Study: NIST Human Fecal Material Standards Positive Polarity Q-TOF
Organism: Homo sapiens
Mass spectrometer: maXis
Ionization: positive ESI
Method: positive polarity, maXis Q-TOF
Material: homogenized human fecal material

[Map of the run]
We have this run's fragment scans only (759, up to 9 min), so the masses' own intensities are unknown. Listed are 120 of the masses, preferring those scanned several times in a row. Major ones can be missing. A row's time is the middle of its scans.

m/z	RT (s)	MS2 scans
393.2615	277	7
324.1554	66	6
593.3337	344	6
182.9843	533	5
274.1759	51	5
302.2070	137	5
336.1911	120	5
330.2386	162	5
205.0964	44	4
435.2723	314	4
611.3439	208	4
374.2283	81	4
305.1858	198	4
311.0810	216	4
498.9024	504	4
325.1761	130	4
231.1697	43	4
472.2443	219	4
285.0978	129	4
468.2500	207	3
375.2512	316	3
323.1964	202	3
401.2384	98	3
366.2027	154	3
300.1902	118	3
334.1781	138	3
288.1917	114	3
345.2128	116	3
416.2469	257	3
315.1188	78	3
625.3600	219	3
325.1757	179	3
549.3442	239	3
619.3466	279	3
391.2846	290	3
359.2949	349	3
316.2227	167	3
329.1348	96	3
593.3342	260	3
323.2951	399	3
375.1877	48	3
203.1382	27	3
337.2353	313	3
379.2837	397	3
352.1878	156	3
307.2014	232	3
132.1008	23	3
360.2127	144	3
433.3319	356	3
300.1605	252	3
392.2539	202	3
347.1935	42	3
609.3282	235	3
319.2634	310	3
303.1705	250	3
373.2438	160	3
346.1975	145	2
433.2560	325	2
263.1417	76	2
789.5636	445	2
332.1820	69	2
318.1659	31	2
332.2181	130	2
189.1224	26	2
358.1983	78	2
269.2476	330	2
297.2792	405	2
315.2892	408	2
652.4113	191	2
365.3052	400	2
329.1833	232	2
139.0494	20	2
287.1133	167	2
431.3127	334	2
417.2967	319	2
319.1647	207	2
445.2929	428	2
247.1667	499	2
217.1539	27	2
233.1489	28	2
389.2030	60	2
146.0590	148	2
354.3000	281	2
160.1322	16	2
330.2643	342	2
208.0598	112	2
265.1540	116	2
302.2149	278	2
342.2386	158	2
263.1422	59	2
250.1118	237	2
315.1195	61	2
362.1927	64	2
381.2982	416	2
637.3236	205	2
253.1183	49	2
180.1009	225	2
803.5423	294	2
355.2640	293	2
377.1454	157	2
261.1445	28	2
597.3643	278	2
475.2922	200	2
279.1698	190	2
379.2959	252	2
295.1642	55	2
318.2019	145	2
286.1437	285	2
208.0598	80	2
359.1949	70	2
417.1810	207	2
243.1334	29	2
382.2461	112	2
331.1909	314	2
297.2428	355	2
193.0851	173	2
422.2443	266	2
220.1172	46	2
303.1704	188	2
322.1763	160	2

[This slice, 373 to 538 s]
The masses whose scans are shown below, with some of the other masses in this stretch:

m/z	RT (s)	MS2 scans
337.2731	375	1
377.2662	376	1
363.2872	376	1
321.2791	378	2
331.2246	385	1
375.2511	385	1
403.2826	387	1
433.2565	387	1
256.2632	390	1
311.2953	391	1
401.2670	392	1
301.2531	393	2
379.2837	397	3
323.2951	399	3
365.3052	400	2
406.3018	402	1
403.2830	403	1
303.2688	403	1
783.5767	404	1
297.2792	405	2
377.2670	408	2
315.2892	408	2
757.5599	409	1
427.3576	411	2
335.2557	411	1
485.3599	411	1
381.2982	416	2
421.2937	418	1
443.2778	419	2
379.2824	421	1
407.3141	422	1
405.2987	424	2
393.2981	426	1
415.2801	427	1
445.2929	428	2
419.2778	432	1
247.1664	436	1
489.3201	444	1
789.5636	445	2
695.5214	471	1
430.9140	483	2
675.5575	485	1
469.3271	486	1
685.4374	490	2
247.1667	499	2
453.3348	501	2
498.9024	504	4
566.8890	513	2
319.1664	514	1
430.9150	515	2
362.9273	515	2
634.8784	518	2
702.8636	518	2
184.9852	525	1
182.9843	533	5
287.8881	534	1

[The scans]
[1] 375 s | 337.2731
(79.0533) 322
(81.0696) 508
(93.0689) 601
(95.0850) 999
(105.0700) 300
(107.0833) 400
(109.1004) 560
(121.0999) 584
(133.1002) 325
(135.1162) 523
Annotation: A weak lead: MG 18:2, C21H38O4, [M+H-H2O]+.
Peak assignments: 79.0533 C6H7+; 81.0696 C6H9+; 93.0689 C7H9+; 95.0850 C7H11+; 105.0700 C8H9+; 109.1004 C8H13+; 121.0999 C9H13+; 133.1002 C10H13+; 135.1162 C10H15+

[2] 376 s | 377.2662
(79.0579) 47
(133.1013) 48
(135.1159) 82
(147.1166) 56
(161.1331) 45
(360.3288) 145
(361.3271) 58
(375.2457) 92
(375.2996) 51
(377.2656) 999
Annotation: Best ion formula, uncertain: C21H38NaO4+. This ion alone may not settle the call.

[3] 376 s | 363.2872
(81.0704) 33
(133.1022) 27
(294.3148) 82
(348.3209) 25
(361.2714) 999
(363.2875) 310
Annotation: Composition C21H40NaO3+; not identified further. This ion alone may not settle the call.

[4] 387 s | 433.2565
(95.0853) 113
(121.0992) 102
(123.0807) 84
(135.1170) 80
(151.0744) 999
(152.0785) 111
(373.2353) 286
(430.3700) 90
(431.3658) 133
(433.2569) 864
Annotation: Low-mass fragments fit 135.1170 C10H15+, 123.0807 C8H11O+, 95.0853 C7H11+. No formula scored well. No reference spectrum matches.

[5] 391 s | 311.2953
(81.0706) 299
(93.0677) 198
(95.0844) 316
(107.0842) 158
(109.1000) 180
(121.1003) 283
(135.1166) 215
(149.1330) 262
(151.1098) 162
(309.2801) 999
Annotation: Low-mass fragments fit 109.1000 C8H13+, 107.0842 C8H11+, 95.0844 C7H11+. No formula scored well. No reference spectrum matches.

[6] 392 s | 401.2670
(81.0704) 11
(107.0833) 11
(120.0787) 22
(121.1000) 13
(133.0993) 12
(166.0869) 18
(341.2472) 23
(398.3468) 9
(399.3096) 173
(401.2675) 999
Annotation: Low-mass fragments fit 121.1000 C9H13+, 81.0704 C6H9+. No formula scored well. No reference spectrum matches.

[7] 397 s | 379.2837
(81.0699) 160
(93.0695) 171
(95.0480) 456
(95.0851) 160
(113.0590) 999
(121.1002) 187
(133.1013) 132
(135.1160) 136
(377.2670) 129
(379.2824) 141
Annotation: C23H39O4+; most likely C23H38O4 as [M+H]+. No structure assigned.
Peak assignments: 81.0699 C6H9+; 93.0695 C7H9+; 95.0480 C6H7O+; 95.0851 C7H11+; 113.0590 C6H9O2+; 121.1002 C9H13+; 133.1013 C10H13+; 135.1160 C10H15+; 379.2824 precursor
Possible structures for C23H38O4 [M+H]+ (probability): Persenone A, CCCCCC=CCC=CCCCCCC=CC(=O)CC(O)COC(C)=O: 0.49; none of these: 0.51

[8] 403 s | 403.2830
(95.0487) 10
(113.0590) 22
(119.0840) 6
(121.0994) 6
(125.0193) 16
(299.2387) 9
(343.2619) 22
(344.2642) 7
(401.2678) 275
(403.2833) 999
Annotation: Tentative formulas, best first: C25H39O4+ 0.77. If C25H39O4+: fragments: 343.2619 C23H35O2+, 113.0590 C6H9O2+. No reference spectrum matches.

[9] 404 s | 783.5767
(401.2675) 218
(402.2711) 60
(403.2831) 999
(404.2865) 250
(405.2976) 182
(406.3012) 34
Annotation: Best ion formula, uncertain: C46H80NaO8+.
Peak assignments: 401.2675 C25H37O4+; 403.2831 C25H39O4+

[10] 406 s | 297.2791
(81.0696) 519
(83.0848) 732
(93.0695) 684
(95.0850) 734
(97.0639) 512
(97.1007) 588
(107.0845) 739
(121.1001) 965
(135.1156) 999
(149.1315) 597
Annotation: A weak lead: FA 18:1 methyl ester, C19H36O2, [M+H]+.
Peak assignments: 81.0696 C6H9+; 83.0848 C6H11+; 93.0695 C7H9+; 95.0850 C7H11+; 97.0639 C6H9O+; 97.1007 C7H13+; 107.0845 C8H11+; 121.1001 C9H13+; 135.1156 C10H15+; 149.1315 C11H17+

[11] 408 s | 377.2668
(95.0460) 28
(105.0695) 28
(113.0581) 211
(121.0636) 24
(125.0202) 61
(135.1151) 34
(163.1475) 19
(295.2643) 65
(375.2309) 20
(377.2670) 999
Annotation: Low-mass fragments fit 163.1475 C12H19+, 105.0695 C8H9+. No formula scored well. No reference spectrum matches.

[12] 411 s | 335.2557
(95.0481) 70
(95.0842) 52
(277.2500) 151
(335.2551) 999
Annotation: C19H36NaO3+; most likely C19H36O3 as [M+Na]+. No structure assigned. This ion alone may not settle the call.
Peak assignments: 95.0481 C6H7O+; 95.0842 C7H11+; 335.2551 precursor

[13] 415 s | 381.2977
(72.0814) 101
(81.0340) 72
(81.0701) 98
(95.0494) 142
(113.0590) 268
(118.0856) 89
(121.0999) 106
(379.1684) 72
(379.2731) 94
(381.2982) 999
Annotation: Low-mass fragments fit 121.0999 C9H13+, 118.0856 C5H12NO2+, 95.0494 C6H7O+, 81.0701 C6H9+, 81.0340 C5H5O+, 72.0814 C4H10N+. No formula scored well. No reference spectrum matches.

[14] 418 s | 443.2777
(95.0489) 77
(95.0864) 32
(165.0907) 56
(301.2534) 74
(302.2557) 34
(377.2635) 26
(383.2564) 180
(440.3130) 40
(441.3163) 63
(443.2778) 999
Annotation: No formula scored well. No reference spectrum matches.

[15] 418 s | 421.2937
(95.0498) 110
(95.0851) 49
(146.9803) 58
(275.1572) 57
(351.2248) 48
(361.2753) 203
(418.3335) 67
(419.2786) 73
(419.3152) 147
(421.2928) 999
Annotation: Low-mass fragments fit 95.0851 C7H11+. No formula scored well. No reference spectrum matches.

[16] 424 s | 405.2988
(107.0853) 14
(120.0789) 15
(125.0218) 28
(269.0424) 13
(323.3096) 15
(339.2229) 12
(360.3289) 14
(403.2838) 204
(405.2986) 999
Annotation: Tentative formulas, best first: C25H41O4+ 0.53. Top candidate: [M+H]+ of C25H40O4. If C25H41O4+: peaks explained: 125.0218 C6H5O3+, 107.0853 C8H11+. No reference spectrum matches.

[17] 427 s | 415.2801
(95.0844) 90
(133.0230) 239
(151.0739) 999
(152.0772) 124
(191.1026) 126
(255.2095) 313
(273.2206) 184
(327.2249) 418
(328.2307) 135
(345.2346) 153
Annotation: Low-mass fragments fit 95.0844 C7H11+. Tentative formulas, best first: C21H39N2O6+ 0.32. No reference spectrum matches.

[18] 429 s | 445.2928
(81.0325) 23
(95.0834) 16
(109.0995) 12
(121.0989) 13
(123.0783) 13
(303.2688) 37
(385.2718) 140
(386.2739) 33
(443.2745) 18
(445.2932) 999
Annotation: No formula scored well. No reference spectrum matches.

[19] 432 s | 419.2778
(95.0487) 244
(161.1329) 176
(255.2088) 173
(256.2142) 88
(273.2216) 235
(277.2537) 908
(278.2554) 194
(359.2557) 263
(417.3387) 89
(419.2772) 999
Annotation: Losses from the precursor: C2H4O2 to 359.2557. No formula scored well. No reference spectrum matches.

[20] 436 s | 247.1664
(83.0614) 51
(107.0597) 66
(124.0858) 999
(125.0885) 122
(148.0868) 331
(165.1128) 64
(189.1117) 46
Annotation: Best ion formula, uncertain: C12H19N6+.
Peak assignments: 107.0597 C6H7N2+; 124.0858 C6H10N3+; 148.0868 C8H10N3+ (loss of C4H9N3); 165.1128 C8H13N4+ (loss of C4H6N2); 189.1117 C10H13N4+ (loss of C2H6N2)

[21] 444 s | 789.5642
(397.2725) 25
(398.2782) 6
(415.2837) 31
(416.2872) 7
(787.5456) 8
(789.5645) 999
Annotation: Likely CC(CCC(=O)O)C1CCC2C3C(O)CC4CC(OC(=O)CCC(C)C5CCC6C7CCC8CC(O)CCC8(C)C7CC(O)C56C)CCC4(C)C3CCC12C or a close isomer (C48H78O7, [M+Na]+). Class: Steroids and steroid derivatives.
Peak assignments: 397.2725 C26H37O3+; 415.2837 C26H39O4+; 789.5645 precursor
Possible structures for C48H78O7 [M+Na]+ (probability): CC(CCC(=O)O)C1CCC2C3C(O)CC4CC(OC(=O)CCC(C)C5CCC6C7CCC8CC(O)CCC8(C)C7CC(O)C56C)CCC4(C)C3CCC12C: 0.18; CC(CCC(=O)OC1CCC2(C)C(CCC3C2CC(O)C2(C)C(C(C)CCC(=O)O)CCC32)C1)C1CCC2C3CCC4CC(O)CCC4(C)C3CC(O)C12C: 0.10; CC(CCC(=O)OC1CCC2(C)C(C1)CC(O)C1C2CCC2(C)C(C(C)CCC(=O)O)CCC12)C1CCC2C3C(O)CC4CC(O)CCC4(C)C3CCC12C: 0.07; CC(CCC(=O)OC1CC2CC(O)CCC2(C)C2CCC3(C)C(C(C)CCC(=O)O)CCC3C12)C1CCC2C3C(O)CC4CC(O)CCC4(C)C3CCC12C: 0.04; CC(CCC(=O)OC1CCC2(C)C(CCC3C2CC(O)C2(C)C(C(C)CCC(=O)O)CCC32)C1)C1CCC2C3C(O)CC4CC(O)CCC4(C)C3CCC12C: 0.03; none of these: 0.58

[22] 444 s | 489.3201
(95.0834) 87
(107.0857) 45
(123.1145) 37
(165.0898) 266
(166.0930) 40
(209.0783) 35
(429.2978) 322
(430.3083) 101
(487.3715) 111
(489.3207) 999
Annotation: Losses from the precursor: C2H4O2 to 429.2978. Low-mass fragments fit 107.0857 C8H11+. No formula scored well. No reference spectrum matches.

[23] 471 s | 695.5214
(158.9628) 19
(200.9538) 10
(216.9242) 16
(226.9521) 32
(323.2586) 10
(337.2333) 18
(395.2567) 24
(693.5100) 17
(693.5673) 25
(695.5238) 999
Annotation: Likely inorganic or metal-containing ion. A better scan would help confirm this.

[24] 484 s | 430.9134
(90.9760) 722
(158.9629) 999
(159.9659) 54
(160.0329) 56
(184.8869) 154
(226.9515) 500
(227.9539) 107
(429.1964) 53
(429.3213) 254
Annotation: Likely salt cluster ion.

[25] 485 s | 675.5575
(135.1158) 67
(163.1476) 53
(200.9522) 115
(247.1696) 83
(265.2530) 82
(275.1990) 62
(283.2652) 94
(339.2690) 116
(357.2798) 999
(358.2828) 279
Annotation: Low-mass fragments fit 163.1476 C12H19+, 135.1158 C10H15+. No formula scored well. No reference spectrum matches.

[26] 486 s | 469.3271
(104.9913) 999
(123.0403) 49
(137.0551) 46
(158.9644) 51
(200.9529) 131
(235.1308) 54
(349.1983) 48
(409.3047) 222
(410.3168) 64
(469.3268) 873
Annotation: Losses from the precursor: C2H4O2 to 409.3047. Tentative formulas, best first: C25H45N2O6+ 0.31. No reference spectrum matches.

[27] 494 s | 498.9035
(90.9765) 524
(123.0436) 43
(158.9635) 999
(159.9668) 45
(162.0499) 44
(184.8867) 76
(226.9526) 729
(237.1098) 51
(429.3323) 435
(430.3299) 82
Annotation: Likely salt cluster ion.

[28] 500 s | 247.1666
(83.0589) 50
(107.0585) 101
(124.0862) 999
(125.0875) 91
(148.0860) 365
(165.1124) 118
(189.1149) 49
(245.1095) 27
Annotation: Best ion formula, uncertain: C12H19N6+.
Peak assignments: 83.0589 C4H7N2+; 107.0585 C6H7N2+; 124.0862 C6H10N3+; 148.0860 C8H10N3+ (loss of C4H9N3); 165.1124 C8H13N4+ (loss of C4H6N2)

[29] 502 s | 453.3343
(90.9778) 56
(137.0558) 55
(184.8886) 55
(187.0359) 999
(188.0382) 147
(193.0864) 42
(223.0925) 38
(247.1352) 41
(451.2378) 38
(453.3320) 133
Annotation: Best ion formula, uncertain: C28H46NaO3+.
Peak assignments: 90.9778 C3NaO2+; 137.0558 C6H10NaO2+; 187.0359 C9H8NaO3+; 453.3320 precursor
Possible structures for C28H46O3 [M+Na]+ (probability): Cc1c(O)cc2c(c1C=O)OC(C)(CCCC(C)CCCC(C)CCCC(C)C)CC2: 0.11; Cc1cc(O)c(C=O)c2c1OC(C)(CCCC(C)CCCC(C)CCCC(C)C)CC2: 0.10; CC(=O)c1c(O)ccc2c1OC(C)(CCCC(C)CCCC(C)CCCC(C)C)CC2: 0.06; CC(=O)c1cc2c(cc1O)OC(C)(CCCC(C)CCCC(C)CCCC(C)C)CC2: 0.04; none of these: 0.69

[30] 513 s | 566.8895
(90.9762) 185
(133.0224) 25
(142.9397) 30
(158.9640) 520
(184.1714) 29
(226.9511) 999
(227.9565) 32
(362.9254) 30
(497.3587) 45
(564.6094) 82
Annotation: Likely salt cluster ion.

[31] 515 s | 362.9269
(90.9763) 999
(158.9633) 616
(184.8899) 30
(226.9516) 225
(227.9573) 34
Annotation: Likely salt cluster ion.

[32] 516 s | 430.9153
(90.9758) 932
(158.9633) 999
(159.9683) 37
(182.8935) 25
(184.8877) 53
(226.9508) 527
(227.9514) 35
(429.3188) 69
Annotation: Likely salt cluster ion.

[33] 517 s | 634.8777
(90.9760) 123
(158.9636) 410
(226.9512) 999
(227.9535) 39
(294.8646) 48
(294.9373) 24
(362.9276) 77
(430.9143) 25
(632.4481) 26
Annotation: Likely salt cluster ion.

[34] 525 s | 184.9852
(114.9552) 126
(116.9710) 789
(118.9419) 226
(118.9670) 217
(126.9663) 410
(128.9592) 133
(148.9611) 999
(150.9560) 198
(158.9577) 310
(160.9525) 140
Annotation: Likely inorganic or metal-containing ion.

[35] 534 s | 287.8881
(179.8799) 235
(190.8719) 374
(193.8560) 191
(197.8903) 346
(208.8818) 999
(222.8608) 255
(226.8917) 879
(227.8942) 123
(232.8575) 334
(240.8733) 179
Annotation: Likely inorganic or metal-containing ion.

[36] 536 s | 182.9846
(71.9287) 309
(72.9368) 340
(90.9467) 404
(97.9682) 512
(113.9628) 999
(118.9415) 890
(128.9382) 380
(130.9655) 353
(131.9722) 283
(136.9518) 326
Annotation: Likely inorganic or metal-containing ion.

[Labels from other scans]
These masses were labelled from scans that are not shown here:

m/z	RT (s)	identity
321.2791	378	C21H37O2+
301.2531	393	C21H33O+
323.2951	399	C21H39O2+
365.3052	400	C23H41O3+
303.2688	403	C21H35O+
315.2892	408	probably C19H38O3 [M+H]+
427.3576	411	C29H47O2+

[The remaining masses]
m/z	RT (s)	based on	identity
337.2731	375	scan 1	tentatively MG 18:2, C21H38O4 [M+H-H2O]+
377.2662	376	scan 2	tentatively C21H38NaO4+
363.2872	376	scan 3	probably C21H40NaO3+
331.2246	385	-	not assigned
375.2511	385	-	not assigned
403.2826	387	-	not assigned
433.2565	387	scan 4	not assigned
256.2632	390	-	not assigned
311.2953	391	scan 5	not assigned
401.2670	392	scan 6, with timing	probably [M+Na]+ of the molecule that gives 379.2837 (C23H38O4)
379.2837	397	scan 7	probably C23H38O4 [M+H]+
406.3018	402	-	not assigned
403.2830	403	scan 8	not assigned
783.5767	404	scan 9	tentatively C46H80NaO8+
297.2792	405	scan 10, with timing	tentatively FA 18:1 methyl ester, C19H36O2 [M+H]+, though it may just be [M+H-H2O]+ of the molecule that gives 315.2892 (C19H38O3)
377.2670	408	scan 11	not assigned
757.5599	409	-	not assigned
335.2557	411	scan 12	probably C19H36O3 [M+Na]+
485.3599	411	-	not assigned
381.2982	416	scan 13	not assigned
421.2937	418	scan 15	not assigned
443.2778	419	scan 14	not assigned
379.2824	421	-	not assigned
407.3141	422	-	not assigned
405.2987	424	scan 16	not assigned
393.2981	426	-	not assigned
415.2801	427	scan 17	not assigned
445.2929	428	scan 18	not assigned
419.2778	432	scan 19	not assigned
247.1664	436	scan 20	tentatively C12H19N6+
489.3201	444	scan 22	not assigned
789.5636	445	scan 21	likely CC(CCC(=O)O)C1CCC2C3C(O)CC4CC(OC(=O)CCC(C)C5CCC6C7CCC8CC(O)CCC8(C)C7CC(O)C56C)CCC4(C)C3CCC12C or an isomer, C48H78O7 [M+Na]+
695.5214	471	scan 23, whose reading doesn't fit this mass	not assigned
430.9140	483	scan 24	probably a salt cluster ion
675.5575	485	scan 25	not assigned
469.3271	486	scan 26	not assigned
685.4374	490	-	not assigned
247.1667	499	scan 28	tentatively C12H19N6+
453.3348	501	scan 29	tentatively C28H46NaO3+
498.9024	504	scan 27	probably a salt cluster ion
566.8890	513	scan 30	probably a salt cluster ion
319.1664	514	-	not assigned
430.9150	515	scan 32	probably a salt cluster ion
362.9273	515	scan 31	probably a salt cluster ion
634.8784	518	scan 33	probably a salt cluster ion
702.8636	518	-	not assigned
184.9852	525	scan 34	probably an inorganic or metal-containing ion
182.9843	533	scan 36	probably an inorganic or metal-containing ion
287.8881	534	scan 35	probably an inorganic or metal-containing ion

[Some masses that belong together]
- At 397 s, 2 masses probably come from one molecule, C23H38O4: 379.2837 [M+H]+ and 401.2670 [M+Na]+.